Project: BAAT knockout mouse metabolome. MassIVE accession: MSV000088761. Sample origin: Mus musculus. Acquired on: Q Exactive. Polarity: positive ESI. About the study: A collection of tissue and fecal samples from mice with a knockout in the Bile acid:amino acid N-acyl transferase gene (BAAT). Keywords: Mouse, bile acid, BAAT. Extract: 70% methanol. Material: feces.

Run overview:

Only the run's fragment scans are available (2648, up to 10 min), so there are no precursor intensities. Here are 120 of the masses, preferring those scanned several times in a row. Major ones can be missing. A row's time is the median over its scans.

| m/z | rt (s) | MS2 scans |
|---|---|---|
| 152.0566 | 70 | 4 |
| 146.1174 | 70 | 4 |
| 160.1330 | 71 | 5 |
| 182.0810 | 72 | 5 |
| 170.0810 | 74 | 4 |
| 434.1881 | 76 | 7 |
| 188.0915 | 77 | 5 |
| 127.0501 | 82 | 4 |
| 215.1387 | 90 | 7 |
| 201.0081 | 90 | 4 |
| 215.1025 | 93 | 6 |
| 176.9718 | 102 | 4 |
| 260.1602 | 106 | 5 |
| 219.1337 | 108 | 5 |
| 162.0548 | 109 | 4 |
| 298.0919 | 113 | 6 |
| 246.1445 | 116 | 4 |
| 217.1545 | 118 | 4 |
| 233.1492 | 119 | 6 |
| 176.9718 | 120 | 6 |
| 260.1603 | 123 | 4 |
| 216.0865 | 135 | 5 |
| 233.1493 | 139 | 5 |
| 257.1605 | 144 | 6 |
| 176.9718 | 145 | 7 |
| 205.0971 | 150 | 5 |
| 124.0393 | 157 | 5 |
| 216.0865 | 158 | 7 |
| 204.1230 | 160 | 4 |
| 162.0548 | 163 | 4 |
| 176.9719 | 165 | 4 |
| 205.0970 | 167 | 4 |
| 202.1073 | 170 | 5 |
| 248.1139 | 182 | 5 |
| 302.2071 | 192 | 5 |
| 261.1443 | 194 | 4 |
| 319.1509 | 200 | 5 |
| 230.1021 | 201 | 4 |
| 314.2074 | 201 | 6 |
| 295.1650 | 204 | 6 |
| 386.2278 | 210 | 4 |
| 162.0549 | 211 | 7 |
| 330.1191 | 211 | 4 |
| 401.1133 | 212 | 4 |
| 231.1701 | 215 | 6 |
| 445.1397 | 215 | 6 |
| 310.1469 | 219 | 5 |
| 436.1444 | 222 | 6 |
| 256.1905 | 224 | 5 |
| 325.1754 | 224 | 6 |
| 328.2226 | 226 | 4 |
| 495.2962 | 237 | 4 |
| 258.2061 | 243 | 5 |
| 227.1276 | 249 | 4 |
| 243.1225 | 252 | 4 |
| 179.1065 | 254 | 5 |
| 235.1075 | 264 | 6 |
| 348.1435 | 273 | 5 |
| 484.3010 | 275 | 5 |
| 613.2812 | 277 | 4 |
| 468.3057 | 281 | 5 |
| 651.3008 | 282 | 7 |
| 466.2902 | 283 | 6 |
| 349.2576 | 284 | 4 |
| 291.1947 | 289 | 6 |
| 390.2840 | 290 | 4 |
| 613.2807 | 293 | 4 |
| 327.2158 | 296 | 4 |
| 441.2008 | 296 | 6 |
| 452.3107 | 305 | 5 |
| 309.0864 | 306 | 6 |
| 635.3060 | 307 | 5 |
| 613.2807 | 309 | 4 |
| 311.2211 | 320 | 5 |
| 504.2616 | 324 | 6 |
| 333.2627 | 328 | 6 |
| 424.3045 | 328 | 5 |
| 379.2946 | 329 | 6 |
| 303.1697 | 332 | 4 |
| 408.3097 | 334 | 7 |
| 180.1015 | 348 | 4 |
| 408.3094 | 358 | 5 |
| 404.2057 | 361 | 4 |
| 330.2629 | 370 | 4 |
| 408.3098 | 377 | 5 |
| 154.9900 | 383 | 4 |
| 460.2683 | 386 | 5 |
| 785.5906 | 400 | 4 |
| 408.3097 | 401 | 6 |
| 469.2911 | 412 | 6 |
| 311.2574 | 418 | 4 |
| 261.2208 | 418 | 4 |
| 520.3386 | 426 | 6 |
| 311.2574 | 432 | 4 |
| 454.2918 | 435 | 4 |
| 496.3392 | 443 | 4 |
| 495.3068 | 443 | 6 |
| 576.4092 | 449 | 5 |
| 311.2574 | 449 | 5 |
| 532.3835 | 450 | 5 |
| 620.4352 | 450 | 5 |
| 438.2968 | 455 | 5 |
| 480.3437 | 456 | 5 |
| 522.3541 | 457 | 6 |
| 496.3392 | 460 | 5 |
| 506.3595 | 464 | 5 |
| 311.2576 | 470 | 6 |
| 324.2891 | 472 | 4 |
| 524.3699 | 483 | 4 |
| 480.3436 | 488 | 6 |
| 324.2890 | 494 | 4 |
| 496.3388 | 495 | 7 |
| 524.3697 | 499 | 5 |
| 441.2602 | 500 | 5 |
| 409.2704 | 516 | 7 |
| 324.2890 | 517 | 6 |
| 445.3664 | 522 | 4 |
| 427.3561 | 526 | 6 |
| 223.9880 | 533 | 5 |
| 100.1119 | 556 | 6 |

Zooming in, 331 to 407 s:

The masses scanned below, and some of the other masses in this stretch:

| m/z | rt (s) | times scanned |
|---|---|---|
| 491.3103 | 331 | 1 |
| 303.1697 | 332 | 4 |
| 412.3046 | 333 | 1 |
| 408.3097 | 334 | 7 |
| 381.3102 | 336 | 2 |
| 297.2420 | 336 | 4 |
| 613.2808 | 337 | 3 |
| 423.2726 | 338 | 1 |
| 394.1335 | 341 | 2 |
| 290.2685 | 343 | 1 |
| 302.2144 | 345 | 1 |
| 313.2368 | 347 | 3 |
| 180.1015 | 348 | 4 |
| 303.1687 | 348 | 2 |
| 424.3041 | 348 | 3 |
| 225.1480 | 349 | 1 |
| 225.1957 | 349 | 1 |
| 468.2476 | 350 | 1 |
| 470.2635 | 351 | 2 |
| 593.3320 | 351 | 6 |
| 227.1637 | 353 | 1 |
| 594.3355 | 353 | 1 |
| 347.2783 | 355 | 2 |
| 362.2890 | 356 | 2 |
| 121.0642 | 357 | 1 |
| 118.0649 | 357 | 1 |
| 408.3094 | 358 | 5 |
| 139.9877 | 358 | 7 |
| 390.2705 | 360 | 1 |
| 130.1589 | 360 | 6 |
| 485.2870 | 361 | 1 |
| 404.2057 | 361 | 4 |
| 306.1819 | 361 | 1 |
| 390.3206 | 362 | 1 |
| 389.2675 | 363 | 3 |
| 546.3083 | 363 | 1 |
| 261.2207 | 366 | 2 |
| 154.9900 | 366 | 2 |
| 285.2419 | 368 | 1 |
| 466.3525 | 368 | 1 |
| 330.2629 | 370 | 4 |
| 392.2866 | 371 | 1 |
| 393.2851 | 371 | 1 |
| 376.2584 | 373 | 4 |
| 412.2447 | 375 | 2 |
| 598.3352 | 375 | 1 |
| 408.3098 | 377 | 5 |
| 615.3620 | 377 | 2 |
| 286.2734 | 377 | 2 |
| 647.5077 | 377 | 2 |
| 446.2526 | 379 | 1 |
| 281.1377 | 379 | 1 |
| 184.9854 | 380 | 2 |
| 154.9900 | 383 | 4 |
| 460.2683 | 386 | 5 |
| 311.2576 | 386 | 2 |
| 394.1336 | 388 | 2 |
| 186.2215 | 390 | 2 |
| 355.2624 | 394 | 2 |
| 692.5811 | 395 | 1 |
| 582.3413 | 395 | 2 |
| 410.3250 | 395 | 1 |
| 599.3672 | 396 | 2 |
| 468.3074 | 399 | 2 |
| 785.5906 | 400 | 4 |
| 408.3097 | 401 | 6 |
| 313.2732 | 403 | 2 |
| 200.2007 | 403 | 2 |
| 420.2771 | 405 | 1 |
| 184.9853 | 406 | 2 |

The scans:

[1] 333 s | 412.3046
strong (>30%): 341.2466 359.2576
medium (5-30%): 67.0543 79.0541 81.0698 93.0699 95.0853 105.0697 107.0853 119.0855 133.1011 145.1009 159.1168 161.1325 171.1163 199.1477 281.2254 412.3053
Tentatively Norcholic acid, CC(CC(=O)O)C1CCC2C3C(O)CC4CC(O)CCC4(C)C3CC(O)C12C (C23H38O5, [M+NH4]+). Likely class: Steroids and steroid derivatives.
Assigned peaks:
  412.3053 C23H42NO5+ precursor
  359.2576 C23H35O3+
  341.2466 C23H33O2+
  281.2254 C21H29+
  199.1477 C15H19+
  171.1163 C13H15+
  161.1325 C12H17+
  159.1168 C12H15+
  145.1009 C11H13+
  133.1011 C10H13+
  119.0855 C9H11+
  107.0853 C8H11+
  105.0697 C8H9+
  95.0853 C7H11+
  93.0699 C7H9+
  81.0698 C6H9+
  79.0541 C6H7+
  67.0543 C5H7+
Candidates for C23H38O5 [M+NH4]+, with the chance of each:
  0.52 Norcholic acid, CC(CC(=O)O)C1CCC2C3C(O)CC4CC(O)CCC4(C)C3CC(O)C12C
  0.08 CC(CCC(=O)O)C1CCC2C1C(O)CC1C2C(O)CC2CC(O)CCC21C
  0.05 CC(CCC(=O)O)C1CCC2C3C(O)CC4CC(O)CCC4C3CC(O)C12C
  0.04 Noravicholic acid, CC(CC(=O)O)C1C(O)CC2C3C(O)CC4CC(O)CCC4(C)C3CCC21C
  0.04 CC(CCC(=O)O)C1C(O)CC2C1CCC1C2C(O)CC2CC(O)CCC21C
  0.27 none of these

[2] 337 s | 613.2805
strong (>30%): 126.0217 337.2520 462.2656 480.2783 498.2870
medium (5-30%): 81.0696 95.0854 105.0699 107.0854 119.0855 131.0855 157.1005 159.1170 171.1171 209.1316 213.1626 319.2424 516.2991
[M+NH4]+ of C26H45NO10S2; a weak lead is 3-Sulfocholyltaurine, CC(CCC(=O)NCCS(=O)(=O)O)C1CCC2C3C(O)CC4CC(OS(=O)(=O)O)CCC4(C)C3CC(O)C12C or something close to it.
Assigned peaks:
  516.2991 C26H46NO7S+
  480.2783 C22H42NO10+
  319.2424 C24H31+
  213.1626 C16H21+
  171.1171 C13H15+
  159.1170 C12H15+
  157.1005 C12H13+
  131.0855 C10H11+
  126.0217 C2H8NO3S+
  119.0855 C9H11+
  107.0854 C8H11+
  105.0699 C8H9+
  95.0854 C7H11+
  81.0696 C6H9+
Candidates for C26H45NO10S2 [M+NH4]+, with the chance of each:
  0.26 3-Sulfocholyltaurine, CC(CCC(=O)NCCS(=O)(=O)O)C1CCC2C3C(O)CC4CC(OS(=O)(=O)O)CCC4(C)C3CC(O)C12C
  0.16 CC(CCC(=O)NCCS(=O)(=O)O)C1CCC2C3C(OS(=O)(=O)O)CC4CC(O)CCC4(C)C3CC(O)C12C
  0.58 none of these

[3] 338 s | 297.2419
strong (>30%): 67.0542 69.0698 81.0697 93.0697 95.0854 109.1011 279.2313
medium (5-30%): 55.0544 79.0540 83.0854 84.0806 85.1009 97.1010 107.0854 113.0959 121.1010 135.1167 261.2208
Losses from the precursor: H2O to 279.2313, 2 H2O to 261.2208. By mass alone: 135.1167 C10H15+, 121.1010 C9H13+, 113.0959 C7H13O+, 109.1011 C8H13+, 107.0854 C8H11+, 97.1010 C7H13+, 95.0854 C7H11+, 93.0697 C7H9+, 85.1009 C6H13+, 84.0806 C5H10N+, 83.0854 C6H11+, 81.0697 C6H9+, 79.0540 C6H7+, 69.0698 C5H9+, 67.0542 C5H7+, 55.0544 C4H7+. Often a marker: 84.0806 (lysine or pipecolate immonium); isomers are possible.

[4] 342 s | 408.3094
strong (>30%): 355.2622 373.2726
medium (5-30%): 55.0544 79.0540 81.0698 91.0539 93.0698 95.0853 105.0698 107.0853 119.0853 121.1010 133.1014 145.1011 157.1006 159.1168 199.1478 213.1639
[M+NH4]+ of C24H38O4; a weak lead is 7alpha-hydroxy-3-oxo-5beta-cholan-24-oate, CC(CCC(=O)O)C1CCC2C3C(O)CC4CC(=O)CCC4(C)C3CCC12C or something close to it. Likely class: Steroids and steroid derivatives.
Assigned peaks:
  373.2726 C24H37O3+
  355.2622 C24H35O2+
  213.1639 C16H21+
  199.1478 C15H19+
  159.1168 C12H15+
  157.1006 C12H13+
  145.1011 C11H13+
  133.1014 C10H13+
  121.1010 C9H13+
  119.0853 C9H11+
  107.0853 C8H11+
  105.0698 C8H9+
  95.0853 C7H11+
  93.0698 C7H9+
  91.0539 C7H7+
  81.0698 C6H9+
  79.0540 C6H7+
  55.0544 C4H7+

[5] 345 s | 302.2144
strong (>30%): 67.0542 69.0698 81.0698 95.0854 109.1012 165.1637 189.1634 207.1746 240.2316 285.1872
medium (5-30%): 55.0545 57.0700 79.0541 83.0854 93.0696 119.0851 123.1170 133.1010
Ion formula probably C16H32NO2S+.
Assigned peaks:
  285.1872 C16H29O2S+
  240.2316 C15H30NO+
  207.1746 C14H23O+
  189.1634 C14H21+
  165.1637 C12H21+
  133.1010 C10H13+
  123.1170 C9H15+
  119.0851 C9H11+
  109.1012 C8H13+
  95.0854 C7H11+
  93.0696 C7H9+
  83.0854 C6H11+
  81.0698 C6H9+
  79.0541 C6H7+
  69.0698 C5H9+
  67.0542 C5H7+
  57.0700 C4H9+
  55.0545 C4H7+

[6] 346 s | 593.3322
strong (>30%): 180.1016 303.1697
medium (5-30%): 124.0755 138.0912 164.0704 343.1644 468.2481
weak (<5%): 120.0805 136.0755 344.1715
Likely Urobilinogen, CCC1=C(C)C(Cc2[nH]c(Cc3[nH]c(CC4NC(=O)C(C)=C4CC)c(C)c3CCC(=O)O)c(CCC(=O)O)c2C)NC1=O (C33H44N4O6, [M+H]+).
Assigned peaks:
  468.2481 C26H34N3O5+
  343.1644 C19H23N2O4+
  303.1697 C17H23N2O3+
  180.1016 C10H14NO2+
  164.0704 C9H10NO2+
  138.0912 C8H12NO+
  136.0755 C8H10NO+
  124.0755 C7H10NO+
  120.0805 C8H10N+
Candidates for C33H44N4O6 [M+H]+, with the chance of each:
  0.71 Urobilinogen, CCC1=C(C)C(Cc2[nH]c(Cc3[nH]c(CC4NC(=O)C(C)=C4CC)c(C)c3CCC(=O)O)c(CCC(=O)O)c2C)NC1=O
  0.06 CCC1=C(C)C(Cc2[nH]c(Cc3[nH]c(CC4NC(=O)C(CC)=C4C)c(C)c3CCC(=O)O)c(CCC(=O)O)c2C)NC1=O
  0.23 none of these

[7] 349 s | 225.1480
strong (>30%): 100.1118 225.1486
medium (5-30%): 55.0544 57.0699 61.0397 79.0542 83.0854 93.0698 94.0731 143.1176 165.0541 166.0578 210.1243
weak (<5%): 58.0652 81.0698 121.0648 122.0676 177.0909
Ion formula probably C13H21O3+. This scan alone may not settle the call.

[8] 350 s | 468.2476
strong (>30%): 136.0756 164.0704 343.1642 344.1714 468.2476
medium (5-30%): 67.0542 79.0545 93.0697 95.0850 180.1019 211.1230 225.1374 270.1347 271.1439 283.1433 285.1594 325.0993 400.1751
By mass alone: 136.0756 C8H10NO+, 95.0850 C7H11+, 93.0697 C7H9+, 79.0545 C6H7+, 67.0542 C5H7+. Often a marker: 136.0756 (tyrosine immonium); isomers are possible.

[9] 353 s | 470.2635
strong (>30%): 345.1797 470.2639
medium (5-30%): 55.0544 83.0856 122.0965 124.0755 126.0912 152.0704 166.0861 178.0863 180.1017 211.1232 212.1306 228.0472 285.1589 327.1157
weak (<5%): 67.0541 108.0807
Formula candidates: C26H36N3O5+ 0.39. By mass alone: 152.0704 C8H10NO2+, 126.0912 C7H12NO+, 124.0755 C7H10NO+, 122.0965 C8H12N+, 108.0807 C7H10N+, 83.0856 C6H11+, 67.0541 C5H7+, 55.0544 C4H7+.

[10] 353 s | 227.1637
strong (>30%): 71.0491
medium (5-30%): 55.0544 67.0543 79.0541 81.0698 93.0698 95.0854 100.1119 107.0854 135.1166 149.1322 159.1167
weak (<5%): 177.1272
Tentatively the lipid FA 12:2;O methyl ester (C13H22O3, [M+H]+).
Assigned peaks:
  177.1272 C12H17O+
  159.1167 C12H15+
  149.1322 C11H17+
  135.1166 C10H15+
  107.0854 C8H11+
  95.0854 C7H11+
  93.0698 C7H9+
  81.0698 C6H9+
  79.0541 C6H7+
  71.0491 C4H7O+
  67.0543 C5H7+
  55.0544 C4H7+

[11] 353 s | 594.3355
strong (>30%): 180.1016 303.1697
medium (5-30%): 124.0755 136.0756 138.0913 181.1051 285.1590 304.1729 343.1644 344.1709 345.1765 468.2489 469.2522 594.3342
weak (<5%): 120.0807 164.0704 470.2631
C33H45N4O6+; most likely C33H44N4O6 as [M+H]+. No structure assigned. The selected precursor is its M+1 isotope peak.

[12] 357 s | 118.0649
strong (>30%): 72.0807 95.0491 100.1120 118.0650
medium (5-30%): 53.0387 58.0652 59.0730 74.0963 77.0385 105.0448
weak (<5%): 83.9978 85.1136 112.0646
Ion formula C8H8N+; adduct and structure open.

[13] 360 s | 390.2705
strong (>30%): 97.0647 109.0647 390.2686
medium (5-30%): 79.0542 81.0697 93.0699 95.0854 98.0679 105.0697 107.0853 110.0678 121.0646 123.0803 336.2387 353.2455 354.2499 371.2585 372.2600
Ion formula probably C24H37O4+. The selected precursor is its M+1 isotope peak.

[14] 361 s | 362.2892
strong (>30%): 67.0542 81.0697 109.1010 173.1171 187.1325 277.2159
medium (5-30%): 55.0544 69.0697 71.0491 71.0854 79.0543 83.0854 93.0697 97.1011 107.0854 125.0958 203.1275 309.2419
C19H40NO5+; most likely C19H36O5 as [M+NH4]+. No structure assigned.
Assigned peaks:
  309.2419 C19H33O3+
  277.2159 C18H29O2+
  203.1275 C10H19O4+
  187.1325 C10H19O3+
  173.1171 C9H17O3+
  125.0958 C8H13O+
  109.1010 C8H13+
  107.0854 C8H11+
  97.1011 C7H13+
  93.0697 C7H9+
  83.0854 C6H11+
  81.0697 C6H9+
  79.0543 C6H7+
  71.0854 C5H11+
  71.0491 C4H7O+
  69.0697 C5H9+
  67.0542 C5H7+
  55.0544 C4H7+

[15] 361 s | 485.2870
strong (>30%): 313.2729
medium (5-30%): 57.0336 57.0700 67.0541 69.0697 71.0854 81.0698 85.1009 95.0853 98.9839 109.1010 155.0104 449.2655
Tentatively the lipid LPG 16:0 (C22H45O9P, [M+H]+).
Assigned peaks:
  449.2655 C22H42O7P+
  313.2729 C19H37O3+
  155.0104 C3H8O5P+
  109.1010 C8H13+
  98.9839 H4O4P+
  95.0853 C7H11+
  85.1009 C6H13+
  81.0698 C6H9+
  71.0854 C5H11+
  69.0697 C5H9+
  67.0541 C5H7+
  57.0700 C4H9+
  57.0336 C3H5O+

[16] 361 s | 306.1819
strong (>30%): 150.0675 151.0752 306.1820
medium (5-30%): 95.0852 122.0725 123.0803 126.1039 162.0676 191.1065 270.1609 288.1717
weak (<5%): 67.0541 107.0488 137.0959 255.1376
Formula candidates: C14H29NO4P+ 0.18. Losses from the precursor: H2O to 288.1717. By mass alone: 123.0803 C8H11O+, 95.0852 C7H11+.

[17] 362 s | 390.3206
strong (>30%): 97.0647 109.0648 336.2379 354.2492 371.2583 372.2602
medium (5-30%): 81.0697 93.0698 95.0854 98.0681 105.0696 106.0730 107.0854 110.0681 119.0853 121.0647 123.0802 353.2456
Ion formula probably C21H44NO5+. This scan alone may not settle the call.
Assigned peaks:
  123.0802 C8H11O+
  121.0647 C8H9O+
  119.0853 C9H11+
  109.0648 C7H9O+
  107.0854 C8H11+
  105.0696 C8H9+
  97.0647 C6H9O+
  95.0854 C7H11+
  93.0698 C7H9+
  81.0697 C6H9+

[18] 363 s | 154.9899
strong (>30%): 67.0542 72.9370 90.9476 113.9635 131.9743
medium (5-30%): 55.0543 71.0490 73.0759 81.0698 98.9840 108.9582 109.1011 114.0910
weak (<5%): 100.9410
Likely iron adduct ion: FeC4H7N2O+.

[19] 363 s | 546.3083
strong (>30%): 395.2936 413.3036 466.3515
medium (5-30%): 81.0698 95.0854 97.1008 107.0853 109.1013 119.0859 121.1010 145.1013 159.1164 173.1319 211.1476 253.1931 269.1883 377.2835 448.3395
Ion formula C27H48NO8S+; adduct and structure open.

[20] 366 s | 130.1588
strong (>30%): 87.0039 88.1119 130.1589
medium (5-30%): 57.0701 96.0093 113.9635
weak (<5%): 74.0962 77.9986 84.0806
Ion formula C8H20N+; adduct and structure open.

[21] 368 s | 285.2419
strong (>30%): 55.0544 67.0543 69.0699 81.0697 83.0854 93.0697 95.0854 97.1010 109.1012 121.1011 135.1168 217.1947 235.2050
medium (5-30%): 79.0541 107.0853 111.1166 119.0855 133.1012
Ion formula C17H33O3+; adduct and structure open.
Assigned peaks:
  235.2050 C16H27O+
  217.1947 C16H25+
  135.1168 C10H15+
  133.1012 C10H13+
  121.1011 C9H13+
  119.0855 C9H11+
  111.1166 C8H15+
  109.1012 C8H13+
  107.0853 C8H11+
  97.1010 C7H13+
  95.0854 C7H11+
  93.0697 C7H9+
  83.0854 C6H11+
  81.0697 C6H9+
  79.0541 C6H7+
  69.0699 C5H9+
  67.0543 C5H7+
  55.0544 C4H7+

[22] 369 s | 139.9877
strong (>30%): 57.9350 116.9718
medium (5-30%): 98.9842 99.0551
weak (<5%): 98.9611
Likely inorganic or metal-containing ion. This scan alone may not settle the call.

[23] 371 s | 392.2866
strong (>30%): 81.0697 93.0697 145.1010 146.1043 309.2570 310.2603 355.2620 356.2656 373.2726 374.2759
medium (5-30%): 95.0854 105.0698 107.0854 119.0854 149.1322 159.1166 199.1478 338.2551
[M+H]+ of C24H38O4; probably 12-Ketolithocholic acid, CC(CCC(=O)O)C1CCC2C3CCC4CC(O)CCC4(C)C3CC(=O)C12C or a near isomer. The selected precursor is its M+1 isotope peak.

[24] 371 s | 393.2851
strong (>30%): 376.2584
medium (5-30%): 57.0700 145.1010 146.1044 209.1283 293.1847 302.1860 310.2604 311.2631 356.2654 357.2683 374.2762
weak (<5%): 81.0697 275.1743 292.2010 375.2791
Tentatively CC(C)(C)C(=O)Nc1cc(NC(=O)C(C)(C)C)cc(NC(=O)C(C)(C)C)c1 (C21H33N3O3, [M+NH4]+).
Assigned peaks:
  376.2584 C21H34N3O3+
  293.1847 C16H25N2O3+
  292.2010 C16H26N3O2+
  275.1743 C16H23N2O2+
  209.1283 C11H17N2O2+
  145.1010 C11H13+
  81.0697 C6H9+
  57.0700 C4H9+
Candidates for C21H33N3O3 [M+NH4]+, with the chance of each:
  0.61 CC(C)(C)C(=O)Nc1cc(NC(=O)C(C)(C)C)cc(NC(=O)C(C)(C)C)c1
  0.39 none of these

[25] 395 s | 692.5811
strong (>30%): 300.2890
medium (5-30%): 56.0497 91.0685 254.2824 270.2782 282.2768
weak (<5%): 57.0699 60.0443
Ion formula probably C42H78NO6+.
Assigned peaks:
  300.2890 C18H38NO2+
  270.2782 C17H36NO+
  60.0443 C2H6NO+
  57.0699 C4H9+
  56.0497 C3H6N+

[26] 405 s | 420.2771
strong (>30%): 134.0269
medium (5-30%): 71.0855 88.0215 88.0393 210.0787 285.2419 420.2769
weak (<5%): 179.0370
Ion formula probably C21H42NO5S+.
Assigned peaks:
  420.2769 C21H42NO5S+ precursor
  285.2419 C17H33O3+
  210.0787 C7H16NO4S+
  179.0370 C6H11O4S+
  134.0269 C4H8NO2S+
  88.0393 C3H6NO2+
  88.0215 C3H6NS+
  71.0855 C5H11+

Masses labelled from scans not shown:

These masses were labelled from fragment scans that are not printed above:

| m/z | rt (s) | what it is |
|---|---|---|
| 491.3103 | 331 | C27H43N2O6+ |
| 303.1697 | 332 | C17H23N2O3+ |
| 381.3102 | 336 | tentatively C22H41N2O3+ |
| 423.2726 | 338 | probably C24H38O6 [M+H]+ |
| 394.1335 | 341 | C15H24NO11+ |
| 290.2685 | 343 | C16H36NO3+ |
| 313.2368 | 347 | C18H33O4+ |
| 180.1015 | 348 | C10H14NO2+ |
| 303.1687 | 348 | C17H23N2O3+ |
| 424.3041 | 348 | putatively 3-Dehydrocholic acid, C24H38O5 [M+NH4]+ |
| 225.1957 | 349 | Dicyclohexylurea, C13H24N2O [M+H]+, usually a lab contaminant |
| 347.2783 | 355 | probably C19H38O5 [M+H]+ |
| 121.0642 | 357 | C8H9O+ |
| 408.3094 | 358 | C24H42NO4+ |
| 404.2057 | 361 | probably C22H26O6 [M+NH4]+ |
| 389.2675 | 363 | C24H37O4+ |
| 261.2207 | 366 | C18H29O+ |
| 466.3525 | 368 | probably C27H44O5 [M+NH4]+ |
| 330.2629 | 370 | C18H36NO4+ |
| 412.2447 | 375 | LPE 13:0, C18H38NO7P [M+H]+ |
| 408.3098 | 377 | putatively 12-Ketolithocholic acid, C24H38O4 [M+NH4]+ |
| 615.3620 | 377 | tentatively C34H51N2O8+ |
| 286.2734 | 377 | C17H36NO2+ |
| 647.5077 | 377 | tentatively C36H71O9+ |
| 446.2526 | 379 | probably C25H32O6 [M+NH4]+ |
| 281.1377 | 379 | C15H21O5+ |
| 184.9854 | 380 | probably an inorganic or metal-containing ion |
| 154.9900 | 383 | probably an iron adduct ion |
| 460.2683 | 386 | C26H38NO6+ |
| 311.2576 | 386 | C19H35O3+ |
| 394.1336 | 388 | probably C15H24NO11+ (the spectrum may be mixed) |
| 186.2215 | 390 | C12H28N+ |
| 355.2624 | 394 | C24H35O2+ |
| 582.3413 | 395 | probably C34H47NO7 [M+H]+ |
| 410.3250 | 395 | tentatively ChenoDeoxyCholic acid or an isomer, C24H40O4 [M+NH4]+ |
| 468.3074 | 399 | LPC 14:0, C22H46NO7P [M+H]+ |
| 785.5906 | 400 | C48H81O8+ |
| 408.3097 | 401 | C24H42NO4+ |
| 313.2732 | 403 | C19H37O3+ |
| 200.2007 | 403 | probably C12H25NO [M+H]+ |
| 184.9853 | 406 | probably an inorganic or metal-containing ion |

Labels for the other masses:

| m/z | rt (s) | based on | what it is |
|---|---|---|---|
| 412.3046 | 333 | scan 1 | tentatively Norcholic acid, C23H38O5 [M+NH4]+ |
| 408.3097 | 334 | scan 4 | tentatively 7alpha-hydroxy-3-oxo-5beta-cholan-24-oate or an isomer, C24H38O4 [M+NH4]+ |
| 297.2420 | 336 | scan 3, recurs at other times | not assigned (perhaps background, or a peak's tail) |
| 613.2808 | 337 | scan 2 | tentatively 3-Sulfocholyltaurine or an isomer, C26H45NO10S2 [M+NH4]+ |
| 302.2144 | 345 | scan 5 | tentatively C16H32NO2S+ |
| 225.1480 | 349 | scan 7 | tentatively C13H21O3+ |
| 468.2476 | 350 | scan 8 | not assigned |
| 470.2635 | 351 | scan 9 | not assigned |
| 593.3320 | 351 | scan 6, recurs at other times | likely Urobilinogen, C33H44N4O6 [M+H]+ (perhaps background, or a peak's tail) |
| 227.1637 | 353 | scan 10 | tentatively FA 12:2;O methyl ester, C13H22O3 [M+H]+ |
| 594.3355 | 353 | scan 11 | perhaps an isotope peak of C33H45N4O6+ |
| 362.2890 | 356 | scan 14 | probably C19H36O5 [M+NH4]+ |
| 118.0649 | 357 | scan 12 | probably C8H8N+ |
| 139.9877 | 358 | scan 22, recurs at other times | probably an inorganic or metal-containing ion (perhaps background, or a peak's tail) |
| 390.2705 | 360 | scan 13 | perhaps an isotope peak of C24H37O4+ |
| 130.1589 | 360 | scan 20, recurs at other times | probably C8H20N+ (perhaps background, or a peak's tail) |
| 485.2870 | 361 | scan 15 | tentatively LPG 16:0, C22H45O9P [M+H]+ |
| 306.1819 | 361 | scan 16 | not assigned |
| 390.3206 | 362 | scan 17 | tentatively C21H44NO5+ |
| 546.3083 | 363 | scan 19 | probably C27H48NO8S+ |
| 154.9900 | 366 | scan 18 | probably an iron adduct ion |
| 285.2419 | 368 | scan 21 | C17H33O3+ |
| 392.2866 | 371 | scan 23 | perhaps an isotope peak of C24H39O4+ |
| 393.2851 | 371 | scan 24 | tentatively CC(C)(C)C(=O)Nc1cc(NC(=O)C(C)(C)C)cc(NC(=O)C(C)(C)C)c1, C21H33N3O3 [M+NH4]+, usually a lab contaminant |
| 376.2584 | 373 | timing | probably [M+H]+ of the molecule that gives 393.2851 (C21H33N3O3), usually a lab contaminant |
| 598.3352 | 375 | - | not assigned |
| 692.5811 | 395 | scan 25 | tentatively C42H78NO6+ |
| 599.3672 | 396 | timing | probably [M+NH4]+ of the molecule that gives 582.3413 (C34H47NO7) |
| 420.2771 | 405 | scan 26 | tentatively C21H42NO5S+ |

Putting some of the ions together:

- At 371 s, 2 masses probably come from one molecule, tentatively CC(C)(C)C(=O)Nc1cc(NC(=O)C(C)(C)C)cc(NC(=O)C(C)(C)C)c1 (C21H33N3O3), usually a lab contaminant: 393.2851 [M+NH4]+ and 376.2584 [M+H]+.
- At 395 s, 2 masses probably come from one molecule, C34H47NO7: 582.3413 [M+H]+ and 599.3672 [M+NH4]+.